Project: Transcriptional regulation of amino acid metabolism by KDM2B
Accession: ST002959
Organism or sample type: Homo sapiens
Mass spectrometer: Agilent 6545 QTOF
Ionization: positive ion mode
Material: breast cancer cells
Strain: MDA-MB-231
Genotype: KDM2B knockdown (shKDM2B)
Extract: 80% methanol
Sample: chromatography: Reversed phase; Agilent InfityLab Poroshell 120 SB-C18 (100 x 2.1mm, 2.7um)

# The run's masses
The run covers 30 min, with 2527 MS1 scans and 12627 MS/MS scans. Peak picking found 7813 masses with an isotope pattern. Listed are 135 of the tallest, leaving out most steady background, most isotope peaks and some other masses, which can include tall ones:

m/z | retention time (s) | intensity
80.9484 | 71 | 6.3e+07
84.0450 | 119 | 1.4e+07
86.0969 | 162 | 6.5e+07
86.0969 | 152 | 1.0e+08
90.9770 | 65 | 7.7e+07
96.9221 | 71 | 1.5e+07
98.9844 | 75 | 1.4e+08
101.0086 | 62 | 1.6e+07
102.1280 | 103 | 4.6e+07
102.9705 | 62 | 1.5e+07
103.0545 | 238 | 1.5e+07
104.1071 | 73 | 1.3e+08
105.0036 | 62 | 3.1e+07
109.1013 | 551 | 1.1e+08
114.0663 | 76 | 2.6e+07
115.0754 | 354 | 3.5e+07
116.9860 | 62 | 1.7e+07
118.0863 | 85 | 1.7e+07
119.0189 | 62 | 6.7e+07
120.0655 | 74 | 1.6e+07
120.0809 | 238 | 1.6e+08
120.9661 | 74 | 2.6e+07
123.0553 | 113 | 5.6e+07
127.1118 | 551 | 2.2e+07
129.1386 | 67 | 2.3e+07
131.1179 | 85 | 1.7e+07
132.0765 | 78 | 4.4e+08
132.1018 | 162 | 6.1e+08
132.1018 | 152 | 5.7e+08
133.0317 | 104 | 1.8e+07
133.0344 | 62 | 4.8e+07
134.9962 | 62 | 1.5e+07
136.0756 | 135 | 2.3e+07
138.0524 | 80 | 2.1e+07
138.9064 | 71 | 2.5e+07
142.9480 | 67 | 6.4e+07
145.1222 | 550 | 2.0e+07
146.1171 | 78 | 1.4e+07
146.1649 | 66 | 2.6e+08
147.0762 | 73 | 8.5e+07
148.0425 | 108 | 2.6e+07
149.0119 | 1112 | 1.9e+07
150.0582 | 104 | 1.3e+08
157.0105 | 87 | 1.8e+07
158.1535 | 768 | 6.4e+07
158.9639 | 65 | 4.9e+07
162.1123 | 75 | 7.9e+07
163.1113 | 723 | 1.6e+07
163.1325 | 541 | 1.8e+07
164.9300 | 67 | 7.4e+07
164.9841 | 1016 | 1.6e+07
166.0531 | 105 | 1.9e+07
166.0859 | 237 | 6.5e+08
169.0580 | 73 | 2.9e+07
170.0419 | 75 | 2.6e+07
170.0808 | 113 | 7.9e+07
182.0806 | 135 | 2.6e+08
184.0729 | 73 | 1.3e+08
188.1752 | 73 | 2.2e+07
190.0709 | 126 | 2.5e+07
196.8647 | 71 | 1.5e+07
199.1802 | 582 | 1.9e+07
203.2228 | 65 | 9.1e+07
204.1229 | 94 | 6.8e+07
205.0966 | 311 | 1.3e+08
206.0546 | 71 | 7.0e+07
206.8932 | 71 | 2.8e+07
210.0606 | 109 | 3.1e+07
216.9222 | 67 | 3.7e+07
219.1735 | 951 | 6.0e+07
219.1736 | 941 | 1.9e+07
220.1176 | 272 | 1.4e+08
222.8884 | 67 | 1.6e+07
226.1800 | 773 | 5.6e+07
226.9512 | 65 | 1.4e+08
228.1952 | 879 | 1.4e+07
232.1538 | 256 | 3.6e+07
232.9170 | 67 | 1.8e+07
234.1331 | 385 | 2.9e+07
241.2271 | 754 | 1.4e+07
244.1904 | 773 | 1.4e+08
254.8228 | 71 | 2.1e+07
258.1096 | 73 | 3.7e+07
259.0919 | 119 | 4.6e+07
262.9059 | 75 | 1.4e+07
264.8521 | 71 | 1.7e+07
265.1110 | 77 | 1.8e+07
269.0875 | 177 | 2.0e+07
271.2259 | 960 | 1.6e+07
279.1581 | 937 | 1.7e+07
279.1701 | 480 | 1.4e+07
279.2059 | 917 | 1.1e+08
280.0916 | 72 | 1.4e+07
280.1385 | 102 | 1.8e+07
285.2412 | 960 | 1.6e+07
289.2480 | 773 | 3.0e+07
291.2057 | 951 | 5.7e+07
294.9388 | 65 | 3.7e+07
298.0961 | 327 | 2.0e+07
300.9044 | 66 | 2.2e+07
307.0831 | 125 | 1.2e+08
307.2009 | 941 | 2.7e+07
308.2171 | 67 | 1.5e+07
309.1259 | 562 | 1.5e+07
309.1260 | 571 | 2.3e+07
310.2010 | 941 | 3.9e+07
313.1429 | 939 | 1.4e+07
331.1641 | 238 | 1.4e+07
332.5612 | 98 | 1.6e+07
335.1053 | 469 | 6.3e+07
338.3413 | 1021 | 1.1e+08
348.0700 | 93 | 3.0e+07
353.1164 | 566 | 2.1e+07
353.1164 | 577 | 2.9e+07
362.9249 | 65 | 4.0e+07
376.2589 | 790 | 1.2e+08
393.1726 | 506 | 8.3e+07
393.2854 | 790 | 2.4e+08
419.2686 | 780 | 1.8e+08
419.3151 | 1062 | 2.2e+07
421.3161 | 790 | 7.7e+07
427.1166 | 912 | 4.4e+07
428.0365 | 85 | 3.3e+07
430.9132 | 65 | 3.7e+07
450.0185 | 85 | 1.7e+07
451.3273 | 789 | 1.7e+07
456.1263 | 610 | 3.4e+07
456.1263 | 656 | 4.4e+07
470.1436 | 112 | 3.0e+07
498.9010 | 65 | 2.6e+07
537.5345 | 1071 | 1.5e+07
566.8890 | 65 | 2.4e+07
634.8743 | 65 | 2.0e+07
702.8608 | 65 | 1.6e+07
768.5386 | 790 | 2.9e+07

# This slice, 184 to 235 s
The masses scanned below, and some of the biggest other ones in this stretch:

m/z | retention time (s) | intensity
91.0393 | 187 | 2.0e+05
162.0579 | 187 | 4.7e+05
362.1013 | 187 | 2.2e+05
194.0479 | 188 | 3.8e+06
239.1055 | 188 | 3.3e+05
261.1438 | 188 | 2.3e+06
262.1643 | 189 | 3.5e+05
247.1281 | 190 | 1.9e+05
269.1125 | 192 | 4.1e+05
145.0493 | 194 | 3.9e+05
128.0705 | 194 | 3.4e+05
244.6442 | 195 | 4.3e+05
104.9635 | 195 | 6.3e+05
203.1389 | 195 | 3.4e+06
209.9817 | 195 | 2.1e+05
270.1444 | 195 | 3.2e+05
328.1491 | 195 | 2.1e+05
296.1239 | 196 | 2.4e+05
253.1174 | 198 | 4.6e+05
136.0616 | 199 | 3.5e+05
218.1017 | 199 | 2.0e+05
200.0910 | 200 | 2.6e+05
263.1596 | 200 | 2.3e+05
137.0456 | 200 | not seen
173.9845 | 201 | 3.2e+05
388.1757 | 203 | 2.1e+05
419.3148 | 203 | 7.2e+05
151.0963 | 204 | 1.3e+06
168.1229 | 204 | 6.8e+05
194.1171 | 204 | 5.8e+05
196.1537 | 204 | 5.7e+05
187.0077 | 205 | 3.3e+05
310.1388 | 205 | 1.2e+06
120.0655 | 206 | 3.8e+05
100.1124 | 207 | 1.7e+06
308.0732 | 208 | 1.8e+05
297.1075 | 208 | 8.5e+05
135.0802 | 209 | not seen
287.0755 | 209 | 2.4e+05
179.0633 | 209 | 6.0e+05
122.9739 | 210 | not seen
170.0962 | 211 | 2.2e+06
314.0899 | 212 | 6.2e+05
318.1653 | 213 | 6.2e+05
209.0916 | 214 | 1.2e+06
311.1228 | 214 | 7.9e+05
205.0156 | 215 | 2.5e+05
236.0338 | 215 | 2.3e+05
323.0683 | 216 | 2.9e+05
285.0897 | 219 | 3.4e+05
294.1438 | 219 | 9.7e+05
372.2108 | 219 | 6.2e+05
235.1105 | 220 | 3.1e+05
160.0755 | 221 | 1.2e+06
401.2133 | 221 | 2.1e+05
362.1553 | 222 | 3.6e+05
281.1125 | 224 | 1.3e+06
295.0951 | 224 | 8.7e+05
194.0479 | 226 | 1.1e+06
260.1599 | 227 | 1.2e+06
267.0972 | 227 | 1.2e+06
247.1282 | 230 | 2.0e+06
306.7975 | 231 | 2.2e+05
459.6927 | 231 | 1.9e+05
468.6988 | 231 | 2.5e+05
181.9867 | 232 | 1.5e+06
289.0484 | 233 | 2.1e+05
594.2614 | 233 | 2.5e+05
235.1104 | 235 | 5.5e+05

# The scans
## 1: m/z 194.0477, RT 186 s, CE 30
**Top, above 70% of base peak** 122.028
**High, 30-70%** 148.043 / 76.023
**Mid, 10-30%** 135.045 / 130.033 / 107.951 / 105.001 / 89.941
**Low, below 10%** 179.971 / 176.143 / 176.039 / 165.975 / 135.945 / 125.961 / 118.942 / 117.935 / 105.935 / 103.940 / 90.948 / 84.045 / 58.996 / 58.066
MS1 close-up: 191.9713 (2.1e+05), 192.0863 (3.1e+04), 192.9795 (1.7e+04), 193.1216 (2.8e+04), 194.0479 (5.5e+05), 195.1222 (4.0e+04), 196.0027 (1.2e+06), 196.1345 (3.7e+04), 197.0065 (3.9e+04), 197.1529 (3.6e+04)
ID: Ion C6H12NO4S+, likely [M+H]+ of C6H11NO4S; structure open. Estimated probability 0.99.
Peak assignments:
  176.039: C6H10NO3S+
  148.043: C5H10NO2S+
  130.033: C5H8NOS+
  122.028: C3H8NO2S+
  105.001: C3H5O2S+
  76.023: C2H6NS+
  58.066: C3H8N+
Chance of each structure for C6H11NO4S [M+H]+:
  Lactoylcysteine, CC(O)C(=O)NC(CS)C(=O)O 0.44
  O=C(CCO)NC(CS)C(=O)O 0.07
  not listed 0.49

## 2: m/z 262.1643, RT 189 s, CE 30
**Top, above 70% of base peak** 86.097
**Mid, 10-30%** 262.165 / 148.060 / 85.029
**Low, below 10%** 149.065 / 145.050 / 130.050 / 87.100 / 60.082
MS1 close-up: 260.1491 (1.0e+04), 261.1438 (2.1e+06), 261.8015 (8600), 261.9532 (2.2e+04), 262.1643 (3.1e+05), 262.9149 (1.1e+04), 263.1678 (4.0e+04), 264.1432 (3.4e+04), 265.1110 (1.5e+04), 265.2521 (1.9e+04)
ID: A weak lead: CAR 5:0;O, C12H23NO5, [M+H]+. Estimated probability 0.60.
Peak assignments:
  262.165: precursor
  145.050: C6H9O4+
  86.097: C5H12N+
  85.029: C4H5O2+

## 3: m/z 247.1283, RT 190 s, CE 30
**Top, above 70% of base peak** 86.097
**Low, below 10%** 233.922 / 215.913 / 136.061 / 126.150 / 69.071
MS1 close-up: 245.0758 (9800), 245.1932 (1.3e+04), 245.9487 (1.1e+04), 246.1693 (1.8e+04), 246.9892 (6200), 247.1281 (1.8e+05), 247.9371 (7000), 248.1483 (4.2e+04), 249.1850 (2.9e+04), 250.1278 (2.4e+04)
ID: Best ion formula, uncertain: C10H19N2O5+. Estimated probability 0.85.
Peak assignments:
  86.097: C5H12N+
Chance of each structure for C10H18N2O5 [M+H]+:
  Ile-Asp, CCC(C)C(N)C(=O)NC(CC(=O)O)C(=O)O 0.27
  Leu-Asp, CC(C)CC(N)C(=O)NC(CC(=O)O)C(=O)O 0.17
  Asp-Ile, CCC(C)C(NC(=O)C(N)CC(=O)O)C(=O)O 0.06
  not listed 0.50

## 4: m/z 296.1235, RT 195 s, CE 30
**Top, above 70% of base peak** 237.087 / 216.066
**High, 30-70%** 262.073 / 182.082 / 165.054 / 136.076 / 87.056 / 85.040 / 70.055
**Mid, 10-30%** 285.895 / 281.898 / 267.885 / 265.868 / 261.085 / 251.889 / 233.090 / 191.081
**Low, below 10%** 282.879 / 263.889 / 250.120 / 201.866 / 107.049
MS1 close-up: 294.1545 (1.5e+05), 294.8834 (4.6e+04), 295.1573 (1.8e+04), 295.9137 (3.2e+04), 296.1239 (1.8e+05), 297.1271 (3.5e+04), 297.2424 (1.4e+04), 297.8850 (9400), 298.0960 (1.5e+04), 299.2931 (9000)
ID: Tentatively Asparaginyl-Tyrosine, NC(=O)CC(N)C(=O)NC(Cc1ccc(O)cc1)C(=O)O or a related isomer (C13H17N3O5, [M+H]+).

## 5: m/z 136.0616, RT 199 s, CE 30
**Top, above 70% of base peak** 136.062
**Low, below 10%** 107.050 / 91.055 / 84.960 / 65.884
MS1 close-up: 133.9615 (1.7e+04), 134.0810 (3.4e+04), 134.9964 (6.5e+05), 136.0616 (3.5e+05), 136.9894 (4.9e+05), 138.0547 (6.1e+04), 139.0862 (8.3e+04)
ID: Best ion formula, uncertain: C5H6N5+. A better scan would help confirm this.

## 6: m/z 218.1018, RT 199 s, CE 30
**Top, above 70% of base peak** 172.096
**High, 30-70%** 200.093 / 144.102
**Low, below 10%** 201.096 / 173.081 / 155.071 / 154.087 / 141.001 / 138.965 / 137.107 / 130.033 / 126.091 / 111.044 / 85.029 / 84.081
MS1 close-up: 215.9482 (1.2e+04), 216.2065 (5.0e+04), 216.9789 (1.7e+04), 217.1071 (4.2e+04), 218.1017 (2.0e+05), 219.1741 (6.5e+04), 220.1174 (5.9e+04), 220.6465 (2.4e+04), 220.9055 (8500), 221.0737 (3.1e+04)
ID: Ion C9H16NO5+, likely [M+H]+ of C9H15NO5; structure open.

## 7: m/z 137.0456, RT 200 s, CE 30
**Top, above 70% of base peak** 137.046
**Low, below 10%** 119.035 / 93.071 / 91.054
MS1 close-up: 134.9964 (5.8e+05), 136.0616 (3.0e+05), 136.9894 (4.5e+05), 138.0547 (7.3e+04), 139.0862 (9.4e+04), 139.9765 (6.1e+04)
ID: Ion C5H5N4O+, likely [M+H]+ of C5H4N4O; structure open.

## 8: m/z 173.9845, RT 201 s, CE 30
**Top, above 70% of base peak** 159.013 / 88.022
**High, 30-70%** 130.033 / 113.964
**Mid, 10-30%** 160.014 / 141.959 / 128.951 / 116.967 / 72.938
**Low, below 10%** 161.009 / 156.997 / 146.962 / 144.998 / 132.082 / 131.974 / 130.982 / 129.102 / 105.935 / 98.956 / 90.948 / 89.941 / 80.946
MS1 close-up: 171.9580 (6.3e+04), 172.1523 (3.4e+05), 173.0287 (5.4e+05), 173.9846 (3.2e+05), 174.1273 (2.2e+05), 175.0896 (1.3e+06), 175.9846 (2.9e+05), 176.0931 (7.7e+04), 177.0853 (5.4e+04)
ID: Likely inorganic or metal-containing ion. Estimated probability 0.80.

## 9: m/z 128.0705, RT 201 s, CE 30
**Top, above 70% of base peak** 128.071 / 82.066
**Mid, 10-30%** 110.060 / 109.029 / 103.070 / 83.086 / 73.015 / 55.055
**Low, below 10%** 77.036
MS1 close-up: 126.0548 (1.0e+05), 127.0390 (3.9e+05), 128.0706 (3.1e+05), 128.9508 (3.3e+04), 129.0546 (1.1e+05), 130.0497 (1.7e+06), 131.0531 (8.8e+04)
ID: Ion C6H10NO2+, likely [M+H]+ of C6H9NO2; structure open. Estimated probability 0.79.
Peak assignments:
  128.071: precursor
  110.060: C6H8NO+
  82.066: C5H8N+
  55.055: C4H7+
Chance of each structure for C6H9NO2 [M+H]+:
  4-Methylene-proline, C=C1CNC(C(=O)O)C1 0.12
  2,3,4,5-tetrahydropyridine-2-carboxylic acid, O=C(O)C1CCCC=N1 0.04
  2-Azabicyclo[2.1.1]hexane-1-carboxylic acid, O=C(O)C12CC(CN1)C2 0.03
  not listed 0.81

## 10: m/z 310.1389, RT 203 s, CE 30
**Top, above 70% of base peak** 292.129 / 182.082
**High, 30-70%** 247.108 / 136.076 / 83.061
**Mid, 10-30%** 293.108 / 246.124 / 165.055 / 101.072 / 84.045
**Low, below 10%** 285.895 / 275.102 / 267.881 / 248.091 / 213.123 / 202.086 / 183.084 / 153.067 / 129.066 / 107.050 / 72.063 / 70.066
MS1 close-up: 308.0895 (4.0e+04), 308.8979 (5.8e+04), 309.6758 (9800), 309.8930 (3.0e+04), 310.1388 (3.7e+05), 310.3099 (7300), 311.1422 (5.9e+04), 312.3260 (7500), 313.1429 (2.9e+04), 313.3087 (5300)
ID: Likely Gln-Tyr, NC(=O)CCC(N)C(=O)NC(Cc1ccc(O)cc1)C(=O)O or a close isomer (C14H19N3O5, [M+H]+). Estimated probability 0.72.
Peak assignments:
  292.129: C14H18N3O4+
  247.108: C13H15N2O3+
  246.124: C13H16N3O2+
  202.086: C12H12NO2+
  182.082: C9H12NO3+
  165.055: C9H9O3+
  153.067: C7H9N2O2+
  136.076: C8H10NO+
  101.072: C4H9N2O+
  84.045: C4H6NO+
  83.061: C4H7N2+

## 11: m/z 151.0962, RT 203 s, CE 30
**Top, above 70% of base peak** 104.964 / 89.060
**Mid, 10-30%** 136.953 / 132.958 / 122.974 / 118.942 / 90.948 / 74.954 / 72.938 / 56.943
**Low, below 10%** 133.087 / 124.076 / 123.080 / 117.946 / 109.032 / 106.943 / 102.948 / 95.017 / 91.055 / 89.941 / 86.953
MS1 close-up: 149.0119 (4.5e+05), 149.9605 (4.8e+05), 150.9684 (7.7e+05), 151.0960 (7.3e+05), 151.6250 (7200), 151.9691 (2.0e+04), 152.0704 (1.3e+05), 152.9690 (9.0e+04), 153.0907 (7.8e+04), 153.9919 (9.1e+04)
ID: Likely inorganic or metal-containing ion. Estimated probability 0.80. The spectrum may be mixed.

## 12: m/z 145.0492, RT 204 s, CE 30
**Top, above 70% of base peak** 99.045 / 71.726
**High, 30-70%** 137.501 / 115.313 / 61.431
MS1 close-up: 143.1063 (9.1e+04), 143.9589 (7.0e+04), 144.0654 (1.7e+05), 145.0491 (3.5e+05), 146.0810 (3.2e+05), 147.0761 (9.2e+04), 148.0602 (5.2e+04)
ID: The ion is C6H9O4+. A better scan would help confirm this. Some main peaks are unassigned, so the spectrum may be mixed.

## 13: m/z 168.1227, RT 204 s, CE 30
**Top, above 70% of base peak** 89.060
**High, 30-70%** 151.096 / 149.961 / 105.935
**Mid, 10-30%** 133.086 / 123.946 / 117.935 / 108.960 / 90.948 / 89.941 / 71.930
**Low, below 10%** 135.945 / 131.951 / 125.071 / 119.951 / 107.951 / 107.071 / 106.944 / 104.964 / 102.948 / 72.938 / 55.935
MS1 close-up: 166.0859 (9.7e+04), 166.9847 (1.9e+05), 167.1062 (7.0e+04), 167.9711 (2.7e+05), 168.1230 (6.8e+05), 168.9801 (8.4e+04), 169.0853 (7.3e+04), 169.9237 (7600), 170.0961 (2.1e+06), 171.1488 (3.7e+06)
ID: [M+NH4]+ of C6H14O4; best candidate, uncertain: Triethylene glycol, OCCOCCOCCO.

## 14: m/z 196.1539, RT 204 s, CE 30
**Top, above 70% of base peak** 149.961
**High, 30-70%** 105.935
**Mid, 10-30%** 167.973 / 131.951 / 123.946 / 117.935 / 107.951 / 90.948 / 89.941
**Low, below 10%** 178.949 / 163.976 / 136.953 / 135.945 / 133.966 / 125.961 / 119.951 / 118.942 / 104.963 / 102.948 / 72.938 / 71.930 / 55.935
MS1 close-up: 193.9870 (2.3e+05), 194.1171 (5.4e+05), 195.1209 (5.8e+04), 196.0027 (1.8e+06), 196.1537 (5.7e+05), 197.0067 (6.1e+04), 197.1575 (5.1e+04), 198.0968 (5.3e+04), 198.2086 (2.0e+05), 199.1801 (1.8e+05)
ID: Likely inorganic or metal-containing ion. Estimated probability 0.80. The spectrum may be mixed.

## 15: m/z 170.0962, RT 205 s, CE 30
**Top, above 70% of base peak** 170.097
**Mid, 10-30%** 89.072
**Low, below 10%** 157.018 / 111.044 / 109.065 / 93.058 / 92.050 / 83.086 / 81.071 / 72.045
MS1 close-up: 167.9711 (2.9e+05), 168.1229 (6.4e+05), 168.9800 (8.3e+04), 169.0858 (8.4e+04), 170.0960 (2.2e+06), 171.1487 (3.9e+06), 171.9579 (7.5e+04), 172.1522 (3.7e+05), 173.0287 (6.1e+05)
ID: The ion is C12H12N+.

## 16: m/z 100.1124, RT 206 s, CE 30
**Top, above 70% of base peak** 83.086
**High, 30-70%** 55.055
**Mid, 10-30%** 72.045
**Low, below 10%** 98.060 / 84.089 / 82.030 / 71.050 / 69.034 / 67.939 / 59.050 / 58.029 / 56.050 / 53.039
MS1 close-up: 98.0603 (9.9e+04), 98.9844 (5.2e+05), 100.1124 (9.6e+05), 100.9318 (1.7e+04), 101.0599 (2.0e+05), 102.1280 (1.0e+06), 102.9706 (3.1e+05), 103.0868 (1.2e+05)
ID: The ion is C6H14N+. Estimated probability 0.97.
Peak assignments:
  83.086: C6H11+
  56.050: C3H6N+
  55.055: C4H7+

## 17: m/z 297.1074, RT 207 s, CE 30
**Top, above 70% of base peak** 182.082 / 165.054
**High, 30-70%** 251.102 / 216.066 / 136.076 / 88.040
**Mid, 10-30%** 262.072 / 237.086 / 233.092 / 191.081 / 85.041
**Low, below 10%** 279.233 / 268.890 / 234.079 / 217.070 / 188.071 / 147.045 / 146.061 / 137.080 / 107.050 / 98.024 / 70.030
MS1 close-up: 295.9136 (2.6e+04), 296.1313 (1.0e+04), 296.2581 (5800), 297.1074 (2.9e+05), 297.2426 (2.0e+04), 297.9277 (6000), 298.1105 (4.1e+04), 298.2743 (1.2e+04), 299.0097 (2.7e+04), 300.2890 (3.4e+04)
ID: Likely Aspartyltyrosine, NC(CC(=O)O)C(=O)NC(Cc1ccc(O)cc1)C(=O)O or a close isomer (C13H16N2O6, [M+H]+). Estimated probability 0.71. Likely class: Carboxylic acids and derivatives.
Peak assignments:
  262.072: C13H12NO5+
  233.092: C12H13N2O3+
  216.066: C12H10NO3+
  188.071: C11H10NO2+
  182.082: C9H12NO3+
  147.045: C9H7O2+
  146.061: C9H8NO+
  136.076: C8H10NO+
  107.050: C7H7O+
  98.024: C4H4NO2+
  88.040: C3H6NO2+
  85.041: C3H5N2O+

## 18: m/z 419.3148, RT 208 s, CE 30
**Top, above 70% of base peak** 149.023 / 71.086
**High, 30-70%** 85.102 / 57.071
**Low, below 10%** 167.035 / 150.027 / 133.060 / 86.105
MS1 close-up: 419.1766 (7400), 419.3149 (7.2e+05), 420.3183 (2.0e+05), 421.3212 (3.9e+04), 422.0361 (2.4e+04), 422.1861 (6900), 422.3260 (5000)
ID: Level 4: C26H42O4 | [M+H]+.
Peak assignments:
  149.023: C8H5O3+
  85.102: C6H13+
  71.086: C5H11+
  57.071: C4H9+

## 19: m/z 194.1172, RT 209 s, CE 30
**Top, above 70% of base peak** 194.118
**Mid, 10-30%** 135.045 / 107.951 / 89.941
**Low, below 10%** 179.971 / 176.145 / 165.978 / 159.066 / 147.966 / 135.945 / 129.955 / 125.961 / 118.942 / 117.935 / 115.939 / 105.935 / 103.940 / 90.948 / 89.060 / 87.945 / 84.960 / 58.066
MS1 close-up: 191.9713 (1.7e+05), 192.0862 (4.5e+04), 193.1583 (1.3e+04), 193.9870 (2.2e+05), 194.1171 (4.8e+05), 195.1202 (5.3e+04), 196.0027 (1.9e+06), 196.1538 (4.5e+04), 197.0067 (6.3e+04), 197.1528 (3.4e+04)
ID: Best ion formula, uncertain: C11H16NO2+.

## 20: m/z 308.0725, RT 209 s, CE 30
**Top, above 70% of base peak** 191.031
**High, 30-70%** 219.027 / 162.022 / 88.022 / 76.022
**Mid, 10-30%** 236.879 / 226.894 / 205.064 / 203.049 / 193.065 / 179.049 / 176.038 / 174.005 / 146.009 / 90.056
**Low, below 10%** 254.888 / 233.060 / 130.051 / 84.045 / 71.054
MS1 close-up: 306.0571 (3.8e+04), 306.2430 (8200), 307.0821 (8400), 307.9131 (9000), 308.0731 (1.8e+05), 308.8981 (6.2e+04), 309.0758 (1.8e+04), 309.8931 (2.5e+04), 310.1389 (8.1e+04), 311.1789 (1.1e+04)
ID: Ion C10H18N3O4S2+, likely [M+H]+ of C10H17N3O4S2; structure open. Estimated probability 0.74. Likely class: Carboxylic acids and derivatives.
Peak assignments:
  233.060: C8H13N2O4S+
  219.027: C7H11N2O2S2+
  205.064: C7H13N2O3S+
  203.049: C7H11N2O3S+
  193.065: C6H13N2O3S+
  191.031: C6H11N2OS2+
  179.049: C5H11N2O3S+
  176.038: C6H10NO3S+
  174.005: C6H8NOS2+
  162.022: C5H8NO3S+
  130.051: C5H8NO3+
  90.056: C3H8NO2+
  88.022: C3H6NS+
  84.045: C4H6NO+
  76.022: C2H6NS+
Chance of each structure for C10H17N3O4S2 [M+H]+:
  CC(NC(=O)C(CS)NC(=O)C1CSCN1)C(=O)O (in silico) 0.19
  not listed 0.81

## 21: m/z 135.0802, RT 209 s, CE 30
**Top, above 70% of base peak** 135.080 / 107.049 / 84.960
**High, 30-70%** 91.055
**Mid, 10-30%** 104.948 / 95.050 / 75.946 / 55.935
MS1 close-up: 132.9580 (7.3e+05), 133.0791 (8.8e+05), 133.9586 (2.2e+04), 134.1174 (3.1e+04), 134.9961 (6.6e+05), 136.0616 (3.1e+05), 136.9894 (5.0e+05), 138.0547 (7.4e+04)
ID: The ion is C9H11O+. Estimated probability 1.00.
Peak assignments:
  135.080: precursor
  107.049: C7H7O+
  95.050: C6H7O+
  91.055: C7H7+

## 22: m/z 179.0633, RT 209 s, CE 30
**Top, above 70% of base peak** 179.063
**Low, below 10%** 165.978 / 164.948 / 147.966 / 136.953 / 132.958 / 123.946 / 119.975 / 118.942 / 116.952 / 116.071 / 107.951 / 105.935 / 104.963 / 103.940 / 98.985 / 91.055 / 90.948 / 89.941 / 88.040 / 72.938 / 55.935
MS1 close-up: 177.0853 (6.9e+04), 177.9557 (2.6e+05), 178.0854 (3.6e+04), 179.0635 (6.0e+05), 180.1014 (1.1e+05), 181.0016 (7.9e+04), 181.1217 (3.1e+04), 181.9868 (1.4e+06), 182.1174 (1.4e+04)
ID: Likely inorganic or metal-containing ion. A better scan would help confirm this. Estimated probability 0.78.

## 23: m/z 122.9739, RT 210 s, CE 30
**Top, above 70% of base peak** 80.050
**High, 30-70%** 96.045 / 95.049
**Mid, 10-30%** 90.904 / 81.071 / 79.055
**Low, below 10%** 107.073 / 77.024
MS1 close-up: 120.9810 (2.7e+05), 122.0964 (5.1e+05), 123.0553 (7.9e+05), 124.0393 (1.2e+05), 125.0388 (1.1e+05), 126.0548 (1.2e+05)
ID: Unknown.

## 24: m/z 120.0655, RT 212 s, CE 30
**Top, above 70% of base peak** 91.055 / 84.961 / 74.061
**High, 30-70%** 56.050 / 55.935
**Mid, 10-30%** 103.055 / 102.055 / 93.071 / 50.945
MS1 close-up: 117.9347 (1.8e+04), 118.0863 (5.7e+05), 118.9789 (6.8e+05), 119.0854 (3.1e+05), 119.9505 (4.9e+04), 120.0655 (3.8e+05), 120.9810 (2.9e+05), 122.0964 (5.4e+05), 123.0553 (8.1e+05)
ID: Likely threonine, CC(O)C(N)C(=O)O (C4H9NO3, [M+H]+).

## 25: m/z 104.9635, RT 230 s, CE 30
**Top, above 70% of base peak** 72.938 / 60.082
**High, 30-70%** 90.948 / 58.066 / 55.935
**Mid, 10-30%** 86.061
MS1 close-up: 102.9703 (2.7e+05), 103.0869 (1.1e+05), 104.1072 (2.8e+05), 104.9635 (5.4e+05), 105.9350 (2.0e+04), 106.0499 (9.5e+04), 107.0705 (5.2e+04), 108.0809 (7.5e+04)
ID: Probably not a sample metabolite as such: iron adduct ion, FeCH5O2+. Estimated probability 0.97.

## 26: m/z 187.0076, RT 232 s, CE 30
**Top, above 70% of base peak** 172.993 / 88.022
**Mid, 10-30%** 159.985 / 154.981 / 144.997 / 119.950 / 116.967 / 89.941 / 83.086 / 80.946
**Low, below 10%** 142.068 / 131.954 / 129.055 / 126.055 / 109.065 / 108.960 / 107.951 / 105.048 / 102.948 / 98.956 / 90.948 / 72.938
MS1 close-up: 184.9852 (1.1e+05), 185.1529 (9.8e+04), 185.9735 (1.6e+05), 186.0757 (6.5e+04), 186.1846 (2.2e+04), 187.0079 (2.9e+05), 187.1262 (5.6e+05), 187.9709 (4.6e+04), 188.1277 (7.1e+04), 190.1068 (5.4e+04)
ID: Not annotated. The spectrum may be mixed.

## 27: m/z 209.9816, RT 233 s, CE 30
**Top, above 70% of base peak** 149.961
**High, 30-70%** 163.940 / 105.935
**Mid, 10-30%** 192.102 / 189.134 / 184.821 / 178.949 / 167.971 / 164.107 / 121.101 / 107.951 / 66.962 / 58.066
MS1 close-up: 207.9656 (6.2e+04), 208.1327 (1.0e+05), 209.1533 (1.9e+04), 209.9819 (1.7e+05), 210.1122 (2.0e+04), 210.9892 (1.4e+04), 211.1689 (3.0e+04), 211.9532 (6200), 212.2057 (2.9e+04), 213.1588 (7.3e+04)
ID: Likely inorganic or metal-containing ion. Estimated probability 0.80.

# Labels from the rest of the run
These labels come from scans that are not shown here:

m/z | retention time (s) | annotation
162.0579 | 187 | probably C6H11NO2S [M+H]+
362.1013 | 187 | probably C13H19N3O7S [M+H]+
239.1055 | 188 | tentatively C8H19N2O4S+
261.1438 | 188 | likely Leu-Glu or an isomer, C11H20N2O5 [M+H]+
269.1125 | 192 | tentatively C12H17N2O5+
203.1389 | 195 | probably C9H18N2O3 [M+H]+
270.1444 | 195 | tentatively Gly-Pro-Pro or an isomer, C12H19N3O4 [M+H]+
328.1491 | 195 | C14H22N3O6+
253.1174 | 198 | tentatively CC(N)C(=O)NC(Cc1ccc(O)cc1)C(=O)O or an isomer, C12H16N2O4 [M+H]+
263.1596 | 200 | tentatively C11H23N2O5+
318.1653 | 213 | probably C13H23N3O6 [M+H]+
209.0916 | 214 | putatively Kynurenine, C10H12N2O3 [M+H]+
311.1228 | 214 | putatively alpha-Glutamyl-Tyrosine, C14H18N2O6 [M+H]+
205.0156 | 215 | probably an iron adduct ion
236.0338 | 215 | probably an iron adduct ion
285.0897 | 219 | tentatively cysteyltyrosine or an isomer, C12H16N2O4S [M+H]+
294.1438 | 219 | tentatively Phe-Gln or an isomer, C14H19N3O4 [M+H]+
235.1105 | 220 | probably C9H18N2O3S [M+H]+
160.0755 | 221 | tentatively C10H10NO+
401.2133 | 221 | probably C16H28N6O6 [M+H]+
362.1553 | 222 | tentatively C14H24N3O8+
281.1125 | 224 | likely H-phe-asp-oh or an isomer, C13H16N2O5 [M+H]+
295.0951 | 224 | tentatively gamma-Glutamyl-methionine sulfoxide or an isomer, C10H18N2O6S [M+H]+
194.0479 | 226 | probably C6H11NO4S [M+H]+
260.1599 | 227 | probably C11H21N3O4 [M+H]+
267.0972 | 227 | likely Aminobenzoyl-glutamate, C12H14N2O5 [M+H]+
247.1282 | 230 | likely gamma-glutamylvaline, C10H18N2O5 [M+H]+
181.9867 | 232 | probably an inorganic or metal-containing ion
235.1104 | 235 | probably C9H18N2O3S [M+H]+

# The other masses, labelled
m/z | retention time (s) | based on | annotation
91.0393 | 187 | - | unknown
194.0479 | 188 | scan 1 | probably C6H11NO4S [M+H]+
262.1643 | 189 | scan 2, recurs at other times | tentatively CAR 5:0;O, C12H23NO5 [M+H]+ (perhaps background, or a peak's tail)
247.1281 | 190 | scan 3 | tentatively C10H19N2O5+
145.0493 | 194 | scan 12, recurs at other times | probably C6H9O4+ (the spectrum may be mixed) (perhaps background, or a peak's tail)
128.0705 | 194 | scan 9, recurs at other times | probably C6H9NO2 [M+H]+ (perhaps background, or a peak's tail)
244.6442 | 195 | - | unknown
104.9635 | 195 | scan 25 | probably an iron adduct ion
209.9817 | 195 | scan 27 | probably an inorganic or metal-containing ion
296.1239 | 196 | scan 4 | tentatively Asparaginyl-Tyrosine or an isomer, C13H17N3O5 [M+H]+
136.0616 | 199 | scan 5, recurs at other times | tentatively C5H6N5+ (perhaps background, or a peak's tail)
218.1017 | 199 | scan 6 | probably C9H15NO5 [M+H]+
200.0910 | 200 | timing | probably [M+H-H2O]+ of the molecule that gives 218.1017 (C9H15NO5)
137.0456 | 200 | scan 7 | probably C5H4N4O [M+H]+ (not in the survey scan, so doubtful)
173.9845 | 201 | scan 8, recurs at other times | probably an inorganic or metal-containing ion (perhaps background, or a peak's tail)
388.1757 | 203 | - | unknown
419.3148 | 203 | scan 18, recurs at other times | probably C26H42O4 [M+H]+ (perhaps background, or a peak's tail)
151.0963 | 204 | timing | probably [M+H]+ of the molecule that gives 168.1229 (tentatively Triethylene glycol), usually a lab contaminant
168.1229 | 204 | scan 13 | tentatively Triethylene glycol, C6H14O4 [M+NH4]+, usually a lab contaminant
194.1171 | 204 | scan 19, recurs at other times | tentatively C11H16NO2+ (perhaps background, or a peak's tail)
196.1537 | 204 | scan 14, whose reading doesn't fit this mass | unknown
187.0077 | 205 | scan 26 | unknown
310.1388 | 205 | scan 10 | likely Gln-Tyr or an isomer, C14H19N3O5 [M+H]+
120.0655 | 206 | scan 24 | likely threonine, C4H9NO3 [M+H]+
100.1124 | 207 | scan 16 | C6H14N+
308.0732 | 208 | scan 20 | probably C10H17N3O4S2 [M+H]+
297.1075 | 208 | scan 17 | likely Aspartyltyrosine or an isomer, C13H16N2O6 [M+H]+
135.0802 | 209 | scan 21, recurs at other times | C9H11O+ (not in the survey scan, so doubtful) (perhaps background, or a peak's tail)
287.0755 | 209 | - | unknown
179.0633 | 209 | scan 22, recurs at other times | probably an inorganic or metal-containing ion (perhaps background, or a peak's tail)
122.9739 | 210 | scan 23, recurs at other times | unknown (perhaps background, or a peak's tail)
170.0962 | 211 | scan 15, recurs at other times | probably C12H12N+ (perhaps background, or a peak's tail)
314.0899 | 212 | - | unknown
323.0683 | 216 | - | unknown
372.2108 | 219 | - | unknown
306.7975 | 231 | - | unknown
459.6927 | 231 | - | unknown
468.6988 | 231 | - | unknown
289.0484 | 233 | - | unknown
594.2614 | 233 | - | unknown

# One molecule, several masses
- At 199 s, 2 masses probably come from one molecule, C9H15NO5: 218.1017 [M+H]+ and 200.0910 [M+H-H2O]+.
- At 204 s, 2 masses probably come from one molecule, tentatively Triethylene glycol (C6H14O4), usually a lab contaminant: 168.1229 [M+NH4]+ and 151.0963 [M+H]+.